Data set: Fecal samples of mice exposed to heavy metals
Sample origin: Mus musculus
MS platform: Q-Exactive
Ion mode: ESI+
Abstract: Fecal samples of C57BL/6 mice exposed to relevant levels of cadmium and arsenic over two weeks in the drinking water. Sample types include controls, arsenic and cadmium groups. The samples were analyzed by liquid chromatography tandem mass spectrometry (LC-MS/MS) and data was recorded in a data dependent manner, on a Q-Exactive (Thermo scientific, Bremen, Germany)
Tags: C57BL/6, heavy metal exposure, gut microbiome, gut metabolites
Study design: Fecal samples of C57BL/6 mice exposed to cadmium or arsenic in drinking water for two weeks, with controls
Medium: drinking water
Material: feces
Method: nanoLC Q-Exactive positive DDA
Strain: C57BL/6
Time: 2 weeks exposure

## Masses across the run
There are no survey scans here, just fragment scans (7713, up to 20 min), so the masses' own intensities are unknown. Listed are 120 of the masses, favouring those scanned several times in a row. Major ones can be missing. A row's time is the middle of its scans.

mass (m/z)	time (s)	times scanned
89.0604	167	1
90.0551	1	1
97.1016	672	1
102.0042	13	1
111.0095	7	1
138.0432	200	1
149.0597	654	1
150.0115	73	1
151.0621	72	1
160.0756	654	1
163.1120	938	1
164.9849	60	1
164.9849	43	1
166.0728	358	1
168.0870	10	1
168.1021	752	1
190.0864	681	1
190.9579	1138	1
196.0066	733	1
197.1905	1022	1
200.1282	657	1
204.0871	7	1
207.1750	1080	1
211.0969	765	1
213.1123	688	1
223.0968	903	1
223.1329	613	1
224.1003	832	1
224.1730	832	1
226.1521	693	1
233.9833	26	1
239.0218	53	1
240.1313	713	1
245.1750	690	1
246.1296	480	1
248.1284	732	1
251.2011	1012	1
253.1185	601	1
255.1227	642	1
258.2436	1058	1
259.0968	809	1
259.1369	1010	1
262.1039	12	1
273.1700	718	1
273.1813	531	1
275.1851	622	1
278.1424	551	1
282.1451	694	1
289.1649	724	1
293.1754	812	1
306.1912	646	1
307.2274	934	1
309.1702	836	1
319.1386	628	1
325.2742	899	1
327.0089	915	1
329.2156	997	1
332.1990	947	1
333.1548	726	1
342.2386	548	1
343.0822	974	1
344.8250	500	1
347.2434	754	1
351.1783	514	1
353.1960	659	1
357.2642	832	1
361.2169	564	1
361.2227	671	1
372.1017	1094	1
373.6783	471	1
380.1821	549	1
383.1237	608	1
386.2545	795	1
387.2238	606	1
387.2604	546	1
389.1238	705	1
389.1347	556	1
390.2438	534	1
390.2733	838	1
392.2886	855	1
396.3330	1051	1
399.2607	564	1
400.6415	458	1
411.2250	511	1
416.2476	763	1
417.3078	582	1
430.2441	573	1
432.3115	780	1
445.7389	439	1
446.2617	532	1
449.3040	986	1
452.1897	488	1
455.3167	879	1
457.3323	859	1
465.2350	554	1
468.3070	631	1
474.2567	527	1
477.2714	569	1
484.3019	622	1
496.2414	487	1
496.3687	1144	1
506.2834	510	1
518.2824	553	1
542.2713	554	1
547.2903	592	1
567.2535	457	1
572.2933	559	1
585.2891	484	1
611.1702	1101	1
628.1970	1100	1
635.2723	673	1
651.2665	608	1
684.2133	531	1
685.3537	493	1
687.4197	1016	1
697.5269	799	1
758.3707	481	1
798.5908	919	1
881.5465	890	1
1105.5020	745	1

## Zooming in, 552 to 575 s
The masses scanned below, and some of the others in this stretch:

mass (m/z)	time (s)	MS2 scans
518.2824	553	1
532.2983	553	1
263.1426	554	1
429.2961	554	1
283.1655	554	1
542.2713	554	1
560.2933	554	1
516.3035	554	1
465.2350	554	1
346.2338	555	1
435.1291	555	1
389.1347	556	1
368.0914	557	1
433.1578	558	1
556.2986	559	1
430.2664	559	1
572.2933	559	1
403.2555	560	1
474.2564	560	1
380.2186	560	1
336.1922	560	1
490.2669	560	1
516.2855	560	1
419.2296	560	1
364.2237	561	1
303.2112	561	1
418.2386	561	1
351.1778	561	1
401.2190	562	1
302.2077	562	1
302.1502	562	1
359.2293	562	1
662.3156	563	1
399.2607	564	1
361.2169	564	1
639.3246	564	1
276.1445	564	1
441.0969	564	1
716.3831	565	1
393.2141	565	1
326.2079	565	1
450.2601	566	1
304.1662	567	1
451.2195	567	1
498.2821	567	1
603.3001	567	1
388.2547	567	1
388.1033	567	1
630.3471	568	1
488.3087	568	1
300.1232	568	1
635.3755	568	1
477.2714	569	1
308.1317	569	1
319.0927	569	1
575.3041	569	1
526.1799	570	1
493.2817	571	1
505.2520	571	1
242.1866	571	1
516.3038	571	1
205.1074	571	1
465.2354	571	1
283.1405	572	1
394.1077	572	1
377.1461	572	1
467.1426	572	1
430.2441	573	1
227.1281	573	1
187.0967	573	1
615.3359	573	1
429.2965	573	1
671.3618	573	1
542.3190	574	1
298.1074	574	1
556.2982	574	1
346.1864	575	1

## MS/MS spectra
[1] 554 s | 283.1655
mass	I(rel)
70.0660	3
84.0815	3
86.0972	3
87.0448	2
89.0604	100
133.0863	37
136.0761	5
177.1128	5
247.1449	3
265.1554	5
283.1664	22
The ion is C14H23N2O4+. This ion alone may not settle the call.
Peaks:
136.0761 = C8H10NO+
265.1554 = C14H21N2O3+ loss of H2O
283.1664 = precursor

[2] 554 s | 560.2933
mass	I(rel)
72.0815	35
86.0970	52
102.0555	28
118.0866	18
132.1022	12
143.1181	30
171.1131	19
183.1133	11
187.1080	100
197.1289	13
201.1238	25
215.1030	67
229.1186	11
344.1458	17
Ion C24H42N5O10+, likely [M+H]+ of C24H41N5O10; structure open.
Peaks:
72.0815 = C4H10N+
86.0970 = C5H12N+
102.0555 = C4H8NO2+
118.0866 = C5H12NO2+
132.1022 = C6H14NO2+
143.1181 = C7H15N2O+
171.1131 = C8H15N2O2+
183.1133 = C9H15N2O2+
187.1080 = C8H15N2O3+
197.1289 = C10H17N2O2+
201.1238 = C9H17N2O3+
215.1030 = C9H15N2O4+
229.1186 = C10H17N2O4+
344.1458 = C14H22N3O7+

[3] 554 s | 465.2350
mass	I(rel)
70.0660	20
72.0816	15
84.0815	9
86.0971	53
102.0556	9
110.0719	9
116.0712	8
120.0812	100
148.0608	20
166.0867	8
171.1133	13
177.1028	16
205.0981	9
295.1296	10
Ion C22H33N4O7+, likely [M+H]+ of C22H32N4O7; structure open. Class: Polypeptides.
Peaks:
70.0660 = C4H8N+
72.0816 = C4H10N+
84.0815 = C5H10N+
86.0971 = C5H12N+
102.0556 = C4H8NO2+
110.0719 = C5H8N3+
116.0712 = C5H10NO2+
120.0812 = C8H10N+
148.0608 = C5H10NO4+
166.0867 = C9H12NO2+
171.1133 = C8H15N2O2+
177.1028 = C10H13N2O+
205.0981 = C11H13N2O2+
295.1296 = C14H19N2O5+
Chance of each structure for C22H32N4O7 [M+H]+:
16% CC(C)CC(NC(=O)CN)C(=O)NC(Cc1ccccc1)C(=O)NC(CCC(=O)O)C(=O)O (in silico)
4% CCC(C)C(NC(=O)CN)C(=O)NC(Cc1ccccc1)C(=O)NC(CCC(=O)O)C(=O)O (in silico)
80% other

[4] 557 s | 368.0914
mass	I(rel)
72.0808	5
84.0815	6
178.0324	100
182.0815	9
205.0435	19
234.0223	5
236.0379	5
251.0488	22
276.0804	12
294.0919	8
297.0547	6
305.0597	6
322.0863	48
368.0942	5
Tentative composition C15H18N3O6S+.
Peaks:
72.0808 = C4H10N+
84.0815 = C5H10N+
178.0324 = C9H8NOS+
182.0815 = C9H12NO3+
205.0435 = C10H9N2OS+
234.0223 = C11H8NO3S+
236.0379 = C11H10NO3S+
251.0488 = C11H11N2O3S+
276.0804 = C13H14N3O2S+ loss of C2H4O4
294.0919 = C13H16N3O3S+ loss of C2H2O3
297.0547 = C12H13N2O5S+ loss of C3H5NO
305.0597 = C14H13N2O4S+ loss of CH5NO2
322.0863 = C14H16N3O4S+ loss of CH2O2
368.0942 = precursor

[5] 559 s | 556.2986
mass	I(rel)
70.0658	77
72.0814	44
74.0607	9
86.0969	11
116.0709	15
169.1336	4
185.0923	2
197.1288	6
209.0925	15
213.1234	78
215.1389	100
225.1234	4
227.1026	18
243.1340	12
The ion is C25H42N5O9+. This scan alone may not settle the call.
Peaks:
70.0658 = C4H8N+
72.0814 = C4H10N+
74.0607 = C3H8NO+
86.0969 = C5H12N+
116.0709 = C5H10NO2+
197.1288 = C10H17N2O2+
209.0925 = C10H13N2O3+
227.1026 = C8H13N5O3+•

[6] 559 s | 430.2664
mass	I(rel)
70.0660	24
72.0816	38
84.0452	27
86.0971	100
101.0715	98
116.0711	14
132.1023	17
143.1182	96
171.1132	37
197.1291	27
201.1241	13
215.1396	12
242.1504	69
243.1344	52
Ion C19H36N5O6+, likely [M+H]+ of C19H35N5O6; structure open.
Peaks:
70.0660 = C4H8N+
72.0816 = C4H10N+
84.0452 = C4H6NO+
86.0971 = C5H12N+
101.0715 = C4H9N2O+
116.0711 = C5H10NO2+
132.1023 = C6H14NO2+
143.1182 = C7H15N2O+
171.1132 = C8H15N2O2+
197.1291 = C10H17N2O2+
201.1241 = C9H17N2O3+
215.1396 = C10H19N2O3+
242.1504 = C11H20N3O3+
243.1344 = C11H19N2O4+

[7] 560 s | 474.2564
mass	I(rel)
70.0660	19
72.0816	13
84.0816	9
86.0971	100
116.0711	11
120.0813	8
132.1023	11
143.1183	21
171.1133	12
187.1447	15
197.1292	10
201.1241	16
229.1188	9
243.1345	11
Ion C20H36N5O8+, likely [M+H]+ of C20H35N5O8; structure open. Class: Polypeptides. This scan alone may not settle the call.
Peaks:
70.0660 = C4H8N+
72.0816 = C4H10N+
84.0816 = C5H10N+
86.0971 = C5H12N+
116.0711 = C5H10NO2+
120.0813 = C8H10N+
132.1023 = C6H14NO2+
143.1183 = C7H15N2O+
171.1133 = C8H15N2O2+
187.1447 = C9H19N2O2+
197.1292 = C10H17N2O2+
201.1241 = C9H17N2O3+
229.1188 = C10H17N2O4+
243.1345 = C11H19N2O4+

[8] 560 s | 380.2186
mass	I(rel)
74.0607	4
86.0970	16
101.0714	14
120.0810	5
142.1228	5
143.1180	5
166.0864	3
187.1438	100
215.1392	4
Ion C19H30N3O5+, likely [M+H]+ of C19H29N3O5; structure open.

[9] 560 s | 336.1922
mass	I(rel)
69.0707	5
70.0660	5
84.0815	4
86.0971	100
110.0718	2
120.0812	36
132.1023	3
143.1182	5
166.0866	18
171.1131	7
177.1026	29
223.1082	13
[M+H]+ of C17H25N3O4; a weak lead is Ile-Gly-Phe, CCC(C)C(N)C(=O)NCC(=O)NC(Cc1ccccc1)C(=O)O or something close to it. Class: Polypeptides.
Peaks:
69.0707 = C5H9+
70.0660 = C4H8N+
84.0815 = C5H10N+
86.0971 = C5H12N+
120.0812 = C8H10N+
143.1182 = C7H15N2O+
166.0866 = C9H12NO2+
171.1131 = C8H15N2O2+
177.1026 = C10H13N2O+
223.1082 = C11H15N2O3+

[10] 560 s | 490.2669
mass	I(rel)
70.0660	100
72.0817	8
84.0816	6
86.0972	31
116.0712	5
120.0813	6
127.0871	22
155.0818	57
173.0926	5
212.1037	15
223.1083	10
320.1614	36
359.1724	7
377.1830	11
Ion C24H36N5O6+, likely [M+H]+ of C24H35N5O6; structure open.
Peaks:
70.0660 = C4H8N+
72.0817 = C4H10N+
84.0816 = C5H10N+
86.0972 = C5H12N+
116.0712 = C5H10NO2+
120.0813 = C8H10N+
127.0871 = C6H11N2O+
155.0818 = C7H11N2O2+
173.0926 = C7H13N2O3+
212.1037 = C9H14N3O3+
223.1083 = C11H15N2O3+
320.1614 = C16H22N3O4+
359.1724 = C18H23N4O4+
377.1830 = C18H25N4O5+

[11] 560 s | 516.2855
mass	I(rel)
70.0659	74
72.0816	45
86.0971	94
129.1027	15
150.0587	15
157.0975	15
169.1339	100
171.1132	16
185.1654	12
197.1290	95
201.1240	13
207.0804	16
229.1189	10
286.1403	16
Ion C23H42N5O6S+, likely [M+H]+ of C23H41N5O6S; structure open. Class: Polypeptides.
Peaks:
70.0659 = C4H8N+
72.0816 = C4H10N+
86.0971 = C5H12N+
129.1027 = C6H13N2O+
150.0587 = C5H12NO2S+
157.0975 = C7H13N2O2+
169.1339 = C9H17N2O+
171.1132 = C8H15N2O2+
185.1654 = C10H21N2O+
197.1290 = C10H17N2O2+
201.1240 = C9H17N2O3+
207.0804 = C7H15N2O3S+
229.1189 = C10H17N2O4+
286.1403 = C12H20N3O5+
Chance of each structure for C23H41N5O6S [M+H]+:
7% CSCCC(NC(=O)CNC(=O)C(CC(C)C)NC(=O)C(NC(=O)C1CCCN1)C(C)C)C(=O)O (in silico)
3% CCC(C)C(NC(=O)C(NC(=O)C1CCCN1)C(C)C)C(=O)NCC(=O)NC(CCSC)C(=O)O (in silico)
90% other

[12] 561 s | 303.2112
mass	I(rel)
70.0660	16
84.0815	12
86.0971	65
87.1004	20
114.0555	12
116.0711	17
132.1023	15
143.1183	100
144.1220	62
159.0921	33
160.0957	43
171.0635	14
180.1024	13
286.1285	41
Low-mass fragments fit 116.0711 C5H10NO2+, 114.0555 C5H8NO2+, 86.0971 C5H12N+, 84.0815 C5H10N+, 70.0660 C4H8N+. Possible markers: 86.0971 (leucine or isoleucine immonium), 70.0660 (proline immonium).

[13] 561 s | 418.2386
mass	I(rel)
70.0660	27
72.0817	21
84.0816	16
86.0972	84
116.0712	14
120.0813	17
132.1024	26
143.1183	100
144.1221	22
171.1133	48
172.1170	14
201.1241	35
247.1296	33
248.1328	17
Ion C18H33N4O7+, likely [M+H]+ of C18H32N4O7; structure open. The selected precursor is its M+1 isotope peak.

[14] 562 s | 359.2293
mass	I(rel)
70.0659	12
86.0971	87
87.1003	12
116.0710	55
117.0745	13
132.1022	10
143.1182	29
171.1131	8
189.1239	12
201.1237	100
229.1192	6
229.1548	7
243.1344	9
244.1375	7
[M+H]+ of C16H30N4O5; a weak lead is Asn-Ile-Leu, CCC(C)C(NC(=O)C(N)CC(N)=O)C(=O)NC(CC(C)C)C(=O)O or something close to it. Class: Polypeptides.
Peaks:
70.0659 = C4H8N+
86.0971 = C5H12N+
116.0710 = C5H10NO2+
132.1022 = C6H14NO2+
143.1182 = C7H15N2O+
171.1131 = C8H15N2O2+
189.1239 = C8H17N2O3+
201.1237 = C9H17N2O3+
229.1192 = C10H17N2O4+
229.1548 = C11H21N2O3+
243.1344 = C11H19N2O4+

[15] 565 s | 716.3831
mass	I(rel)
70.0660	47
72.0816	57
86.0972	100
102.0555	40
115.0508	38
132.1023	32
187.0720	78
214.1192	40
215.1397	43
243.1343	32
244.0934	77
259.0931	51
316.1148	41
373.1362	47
Tentative composition C31H54N7O12+.
Peaks:
70.0660 = C4H8N+
72.0816 = C4H10N+
86.0972 = C5H12N+
102.0555 = C4H8NO2+
115.0508 = C4H7N2O2+
132.1023 = C6H14NO2+
187.0720 = C7H11N2O4+
214.1192 = C9H16N3O3+
215.1397 = C10H19N2O3+
243.1343 = C11H19N2O4+
244.0934 = C9H14N3O5+
259.0931 = C10H15N2O6+

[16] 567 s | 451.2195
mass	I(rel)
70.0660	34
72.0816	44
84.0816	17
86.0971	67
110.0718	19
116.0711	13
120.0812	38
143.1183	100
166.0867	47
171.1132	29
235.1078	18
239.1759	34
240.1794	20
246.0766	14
Ion C21H31N4O7+, likely [M+H]+ of C21H30N4O7; structure open.
Peaks:
70.0660 = C4H8N+
72.0816 = C4H10N+
84.0816 = C5H10N+
86.0971 = C5H12N+
110.0718 = C5H8N3+
116.0711 = C5H10NO2+
120.0812 = C8H10N+
143.1183 = C7H15N2O+
166.0867 = C9H12NO2+
171.1132 = C8H15N2O2+
235.1078 = C12H15N2O3+
239.1759 = C13H23N2O2+
246.0766 = C13H12NO4+

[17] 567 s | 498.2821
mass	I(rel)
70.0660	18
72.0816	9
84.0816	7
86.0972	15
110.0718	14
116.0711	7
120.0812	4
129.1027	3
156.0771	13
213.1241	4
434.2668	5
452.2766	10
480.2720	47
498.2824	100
Tentative composition C24H40N3O8+. Class: Carboxylic acids and derivatives. This scan alone may not settle the call.
Peaks:
70.0660 = C4H8N+
72.0816 = C4H10N+
84.0816 = C5H10N+
86.0972 = C5H12N+
110.0718 = C5H8N3+
116.0711 = C5H10NO2+
120.0812 = C8H10N+
129.1027 = C6H13N2O+
156.0771 = C6H10N3O2+
213.1241 = C10H17N2O3+
434.2668 = C23H36N3O5+ loss of CH2O2 + H2O
452.2766 = C23H38N3O6+ loss of CH2O2
480.2720 = C24H38N3O7+ loss of H2O
498.2824 = precursor

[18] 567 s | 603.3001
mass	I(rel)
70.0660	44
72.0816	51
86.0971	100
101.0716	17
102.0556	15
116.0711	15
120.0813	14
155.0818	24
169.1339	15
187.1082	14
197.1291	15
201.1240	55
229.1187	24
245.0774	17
Ion C25H43N6O11+, likely [M+H]+ of C25H42N6O11; structure open. This scan alone may not settle the call.
Peaks:
70.0660 = C4H8N+
72.0816 = C4H10N+
86.0971 = C5H12N+
101.0716 = C4H9N2O+
102.0556 = C4H8NO2+
116.0711 = C5H10NO2+
120.0813 = C8H10N+
155.0818 = C7H11N2O2+
169.1339 = C9H17N2O+
187.1082 = C8H15N2O3+
197.1291 = C10H17N2O2+
201.1240 = C9H17N2O3+
229.1187 = C10H17N2O4+
245.0774 = C9H13N2O6+

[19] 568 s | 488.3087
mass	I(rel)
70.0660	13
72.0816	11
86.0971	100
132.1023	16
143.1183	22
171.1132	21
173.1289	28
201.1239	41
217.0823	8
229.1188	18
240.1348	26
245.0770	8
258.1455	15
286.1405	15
Ion C22H42N5O7+, likely [M+H]+ of C22H41N5O7; structure open.
Peaks:
70.0660 = C4H8N+
72.0816 = C4H10N+
86.0971 = C5H12N+
132.1023 = C6H14NO2+
143.1183 = C7H15N2O+
171.1132 = C8H15N2O2+
173.1289 = C8H17N2O2+
201.1239 = C9H17N2O3+
217.0823 = C8H13N2O5+
229.1188 = C10H17N2O4+
240.1348 = C11H18N3O3+
258.1455 = C11H20N3O4+
286.1405 = C12H20N3O5+

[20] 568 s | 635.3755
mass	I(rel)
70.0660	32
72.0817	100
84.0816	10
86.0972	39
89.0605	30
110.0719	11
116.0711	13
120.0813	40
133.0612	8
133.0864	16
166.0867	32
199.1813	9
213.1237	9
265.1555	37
Low-mass fragments fit 120.0813 C8H10N+, 116.0711 C5H10NO2+, 110.0719 C5H8N3+, 89.0605 C4H9O2+, 86.0972 C5H12N+, 84.0816 C5H10N+, 72.0817 C4H10N+, 70.0660 C4H8N+. Possible markers: 120.0813 (phenylalanine immonium), 89.0605 (polyethylene glycol unit), 86.0972 (leucine or isoleucine immonium). Ranked ion formulas (unconfirmed): C30H55N2O12+, score 0.12.

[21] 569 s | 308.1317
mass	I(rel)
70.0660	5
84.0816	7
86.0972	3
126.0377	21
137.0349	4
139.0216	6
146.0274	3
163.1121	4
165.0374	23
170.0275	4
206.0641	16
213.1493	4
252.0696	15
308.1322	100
Ion C16H22NO3S+; neutral C16H21NO3S, RDBE 7; structure open.
Peaks:
70.0660 = C4H8N+
84.0816 = C5H10N+
86.0972 = C5H12N+
126.0377 = C6H8NS+
139.0216 = C7H7OS+
146.0274 = C5H8NO2S+
163.1121 = C11H15O+
165.0374 = C9H9OS+
170.0275 = C7H8NO2S+
206.0641 = C11H12NOS+
252.0696 = C12H14NO3S+ loss of C4H8
308.1322 = precursor

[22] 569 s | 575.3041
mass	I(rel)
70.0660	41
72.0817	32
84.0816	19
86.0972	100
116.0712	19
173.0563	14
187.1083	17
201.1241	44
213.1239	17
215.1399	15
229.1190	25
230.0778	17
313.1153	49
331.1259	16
Low-mass fragments fit 173.0563 C6H9N2O4+, 116.0712 C5H10NO2+, 86.0972 C5H12N+, 84.0816 C5H10N+, 72.0817 C4H10N+, 70.0660 C4H8N+. Possible markers: 86.0972 (leucine or isoleucine immonium), 84.0816 (lysine or pipecolate immonium), 70.0660 (proline immonium).

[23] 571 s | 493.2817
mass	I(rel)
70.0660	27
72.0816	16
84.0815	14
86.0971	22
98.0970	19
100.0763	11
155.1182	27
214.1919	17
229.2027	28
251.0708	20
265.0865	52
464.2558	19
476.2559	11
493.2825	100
[M+H]+ of C28H36N4O4; a weak lead is O=C1C2c3cc(ccc3OC2c2ccc(O)cc2)C2CC(O)=NCCCN1CCCCNCCCN2 or something close to it.
Peaks:
70.0660 = C4H8N+
72.0816 = C4H10N+
84.0815 = C5H10N+
86.0971 = C5H12N+
98.0970 = C6H12N+
100.0763 = C5H10NO+
155.1182 = C8H15N2O+
214.1919 = C11H24N3O+
229.2027 = C11H25N4O+
251.0708 = C16H11O3+
265.0865 = C17H13O3+
464.2558 = C27H34N3O4+ loss of CH3N
476.2559 = C28H34N3O4+ loss of NH3
493.2825 = precursor
Chance of each structure for C28H36N4O4 [M+H]+:
35% O=C1C2c3cc(ccc3OC2c2ccc(O)cc2)C2CC(O)=NCCCN1CCCCNCCCN2
12% O=C1CC2NCCCNCCCCN(CCCN1)C(=O)C=Cc1ccc(O)c(c1)Oc1ccc2cc1
11% O=C1CC2NCCCNCCCCN(CCCN1)C(=O)C1c3c(cccc32)OC1c1ccc(O)cc1
6% O=C1CC2NCCCCNCCCN(CCCN1)C(=O)C1c3cc2ccc3OC1c1ccc(O)cc1
36% other

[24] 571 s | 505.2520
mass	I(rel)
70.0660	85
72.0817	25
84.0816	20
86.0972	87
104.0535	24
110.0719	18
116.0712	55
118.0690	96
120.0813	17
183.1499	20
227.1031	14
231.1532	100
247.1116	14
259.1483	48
Low-mass fragments fit 120.0813 C8H10N+, 116.0712 C5H10NO2+, 110.0719 C5H8N3+, 86.0972 C5H12N+, 84.0816 C5H10N+, 72.0817 C4H10N+, 70.0660 C4H8N+. Possible markers: 120.0813 (phenylalanine immonium), 110.0719 (histidine immonium), 86.0972 (leucine or isoleucine immonium).

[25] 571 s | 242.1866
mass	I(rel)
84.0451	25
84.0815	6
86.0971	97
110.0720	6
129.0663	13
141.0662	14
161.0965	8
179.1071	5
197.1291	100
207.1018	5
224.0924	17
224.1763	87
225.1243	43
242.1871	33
Ion C12H24N3O2+, likely [M+H]+ of C12H23N3O2; structure open.
Peaks:
84.0451 = C4H6NO+
84.0815 = C5H10N+
86.0971 = C5H12N+
110.0720 = C5H8N3+
129.0663 = C5H9N2O2+
141.0662 = C6H9N2O2+
197.1291 = C10H17N2O2+ loss of C2H7N
224.1763 = C12H22N3O+ loss of H2O
242.1871 = precursor

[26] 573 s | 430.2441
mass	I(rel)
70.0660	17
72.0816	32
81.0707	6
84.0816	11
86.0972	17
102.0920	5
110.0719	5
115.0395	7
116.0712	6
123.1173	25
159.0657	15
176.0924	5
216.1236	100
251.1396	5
Tentative composition C21H36NO8+.
Peaks:
70.0660 = C4H8N+
72.0816 = C4H10N+
81.0707 = C6H9+
84.0816 = C5H10N+
86.0972 = C5H12N+
102.0920 = C5H12NO+
115.0395 = C5H7O3+
116.0712 = C5H10NO2+
123.1173 = C9H15+
159.0657 = C7H11O4+
176.0924 = C7H14NO4+
216.1236 = C10H18NO4+
Chance of each structure for C21H35NO8 [M+H]+:
14% CC1(C)CC(OC(=O)CCCC(=O)O)CC(C)(C)N1CCOC(=O)CCCC(=O)O (in silico)
86% other

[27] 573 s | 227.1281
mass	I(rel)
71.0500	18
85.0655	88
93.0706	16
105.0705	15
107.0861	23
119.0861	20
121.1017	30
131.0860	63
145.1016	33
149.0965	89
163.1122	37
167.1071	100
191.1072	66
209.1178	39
Mass differences fit H2O to 209.1178, 2 H2O to 191.1072, C2H4O2 to 167.1071, CH2O2 + H2O to 163.1122. Low-mass fragments fit 121.1017 C9H13+, 119.0861 C9H11+, 107.0861 C8H11+, 105.0705 C8H9+, 93.0706 C7H9+, 85.0655 C5H9O+, 71.0500 C4H7O+.

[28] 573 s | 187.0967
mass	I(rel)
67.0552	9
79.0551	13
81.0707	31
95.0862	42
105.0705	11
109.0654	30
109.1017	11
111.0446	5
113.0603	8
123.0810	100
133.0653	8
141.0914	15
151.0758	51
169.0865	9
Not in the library, but it fragments like Azelaic acid (O=C(O)CCCCCCCC(=O)O) offset by -2.0157 = -H2. 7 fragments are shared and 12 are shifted. Ion C9H15O4+, neutral C9H14O4. Treat the relationship as a lead only.
Peaks:
67.0552 = C5H7+
79.0551 = C6H7+
81.0707 = C6H9+
95.0862 = C7H11+ loss of C2H4O4
105.0705 = C8H9+
109.0654 = C7H9O+ loss of C2H6O3
109.1017 = C8H13+ loss of CH2O4
123.0810 = C8H11O+ loss of CH2O2 + H2O
133.0653 = C9H9O+ loss of 3 H2O
141.0914 = C8H13O2+ loss of CH2O2
151.0758 = C9H11O2+ loss of 2 H2O
169.0865 = C9H13O3+ loss of H2O

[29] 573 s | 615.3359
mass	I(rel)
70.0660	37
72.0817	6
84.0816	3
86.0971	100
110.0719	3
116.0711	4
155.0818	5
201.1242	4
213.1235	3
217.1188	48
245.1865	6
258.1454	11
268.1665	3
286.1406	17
Tentative composition C27H47N6O10+. This ion alone may not settle the call.
Peaks:
70.0660 = C4H8N+
72.0817 = C4H10N+
86.0971 = C5H12N+
116.0711 = C5H10NO2+
155.0818 = C7H11N2O2+
201.1242 = C9H17N2O3+
217.1188 = C9H17N2O4+
245.1865 = C12H25N2O3+
258.1454 = C11H20N3O4+
286.1406 = C12H20N3O5+

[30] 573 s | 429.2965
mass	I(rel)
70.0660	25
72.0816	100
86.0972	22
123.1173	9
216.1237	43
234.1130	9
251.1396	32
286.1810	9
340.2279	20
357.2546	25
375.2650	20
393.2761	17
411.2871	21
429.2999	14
Ion C22H41N2O6+, likely [M+H]+ of C22H40N2O6; structure open.
Peaks:
70.0660 = C4H8N+
72.0816 = C4H10N+
86.0972 = C5H12N+
123.1173 = C9H15+
216.1237 = C10H18NO4+
234.1130 = C13H16NO3+
340.2279 = C22H30NO2+
357.2546 = C22H33N2O2+
375.2650 = C22H35N2O3+ loss of 3 H2O
393.2761 = C22H37N2O4+ loss of 2 H2O
411.2871 = C22H39N2O5+ loss of H2O
429.2999 = precursor

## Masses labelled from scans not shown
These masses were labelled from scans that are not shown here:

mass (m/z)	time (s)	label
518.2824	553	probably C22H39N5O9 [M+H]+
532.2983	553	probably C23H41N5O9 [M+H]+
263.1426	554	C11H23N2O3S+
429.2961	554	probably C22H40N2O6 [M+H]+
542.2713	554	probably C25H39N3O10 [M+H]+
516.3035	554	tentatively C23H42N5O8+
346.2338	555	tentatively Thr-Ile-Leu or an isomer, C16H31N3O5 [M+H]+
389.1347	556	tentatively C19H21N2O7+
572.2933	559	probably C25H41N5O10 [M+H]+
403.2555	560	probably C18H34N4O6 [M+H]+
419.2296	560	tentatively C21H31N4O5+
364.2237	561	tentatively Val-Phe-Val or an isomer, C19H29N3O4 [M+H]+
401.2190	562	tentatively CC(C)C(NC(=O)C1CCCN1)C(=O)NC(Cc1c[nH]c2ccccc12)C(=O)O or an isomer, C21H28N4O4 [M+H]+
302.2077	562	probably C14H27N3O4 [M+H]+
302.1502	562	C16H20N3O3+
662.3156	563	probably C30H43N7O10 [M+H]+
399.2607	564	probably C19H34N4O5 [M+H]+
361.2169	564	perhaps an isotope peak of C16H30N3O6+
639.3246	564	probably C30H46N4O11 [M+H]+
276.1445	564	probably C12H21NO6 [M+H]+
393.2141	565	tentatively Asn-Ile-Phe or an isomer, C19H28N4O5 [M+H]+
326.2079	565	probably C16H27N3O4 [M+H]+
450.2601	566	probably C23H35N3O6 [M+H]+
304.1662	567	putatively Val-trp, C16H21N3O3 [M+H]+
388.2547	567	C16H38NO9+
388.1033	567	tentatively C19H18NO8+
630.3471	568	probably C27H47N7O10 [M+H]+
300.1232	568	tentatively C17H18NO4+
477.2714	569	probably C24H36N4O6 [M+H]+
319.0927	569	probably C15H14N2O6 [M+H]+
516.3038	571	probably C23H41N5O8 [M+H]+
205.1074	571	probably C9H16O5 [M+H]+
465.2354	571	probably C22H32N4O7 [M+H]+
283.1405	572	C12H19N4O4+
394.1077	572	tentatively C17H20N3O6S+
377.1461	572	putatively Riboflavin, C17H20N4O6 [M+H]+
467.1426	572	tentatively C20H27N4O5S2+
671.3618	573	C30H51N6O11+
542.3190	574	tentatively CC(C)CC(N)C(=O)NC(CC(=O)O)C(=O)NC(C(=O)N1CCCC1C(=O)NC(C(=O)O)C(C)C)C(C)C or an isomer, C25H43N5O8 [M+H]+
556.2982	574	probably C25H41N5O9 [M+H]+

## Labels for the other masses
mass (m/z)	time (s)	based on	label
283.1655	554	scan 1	probably C14H23N2O4+
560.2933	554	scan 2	probably C24H41N5O10 [M+H]+
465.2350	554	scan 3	probably C22H32N4O7 [M+H]+
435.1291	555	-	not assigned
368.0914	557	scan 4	tentatively C15H18N3O6S+
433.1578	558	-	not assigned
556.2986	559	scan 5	probably C25H42N5O9+
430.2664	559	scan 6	probably C19H35N5O6 [M+H]+
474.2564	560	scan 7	probably C20H35N5O8 [M+H]+
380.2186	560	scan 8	probably C19H29N3O5 [M+H]+
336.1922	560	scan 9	tentatively Ile-Gly-Phe or an isomer, C17H25N3O4 [M+H]+
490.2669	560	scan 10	probably C24H35N5O6 [M+H]+
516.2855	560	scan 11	probably C23H41N5O6S [M+H]+
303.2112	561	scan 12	not assigned
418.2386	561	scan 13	perhaps an isotope peak of C18H33N4O7+
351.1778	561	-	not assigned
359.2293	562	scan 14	tentatively Asn-Ile-Leu or an isomer, C16H30N4O5 [M+H]+
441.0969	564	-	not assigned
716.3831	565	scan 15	tentatively C31H54N7O12+
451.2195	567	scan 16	probably C21H30N4O7 [M+H]+
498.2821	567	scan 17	tentatively C24H40N3O8+
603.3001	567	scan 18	probably C25H42N6O11 [M+H]+
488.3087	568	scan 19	probably C22H41N5O7 [M+H]+
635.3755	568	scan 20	not assigned
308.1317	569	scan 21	C16H22NO3S+
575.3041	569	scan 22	not assigned
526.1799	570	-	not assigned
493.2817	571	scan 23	tentatively O=C1C2c3cc(ccc3OC2c2ccc(O)cc2)C2CC(O)=NCCCN1CCCCNCCCN2 or an isomer, C28H36N4O4 [M+H]+
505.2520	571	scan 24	not assigned
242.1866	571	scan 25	probably C12H23N3O2 [M+H]+
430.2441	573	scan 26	tentatively C21H36NO8+
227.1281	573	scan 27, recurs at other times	not assigned (perhaps background, or a peak's tail)
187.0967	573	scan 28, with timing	probably [M+H-H2O]+ of the molecule that gives 205.1074 (C9H16O5)
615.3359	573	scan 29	tentatively C27H47N6O10+
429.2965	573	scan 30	probably C22H40N2O6 [M+H]+
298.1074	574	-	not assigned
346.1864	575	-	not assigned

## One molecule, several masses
- At 571 s, 2 masses probably come from one molecule, C9H16O5: 205.1074 [M+H]+ and 187.0967 [M+H-H2O]+.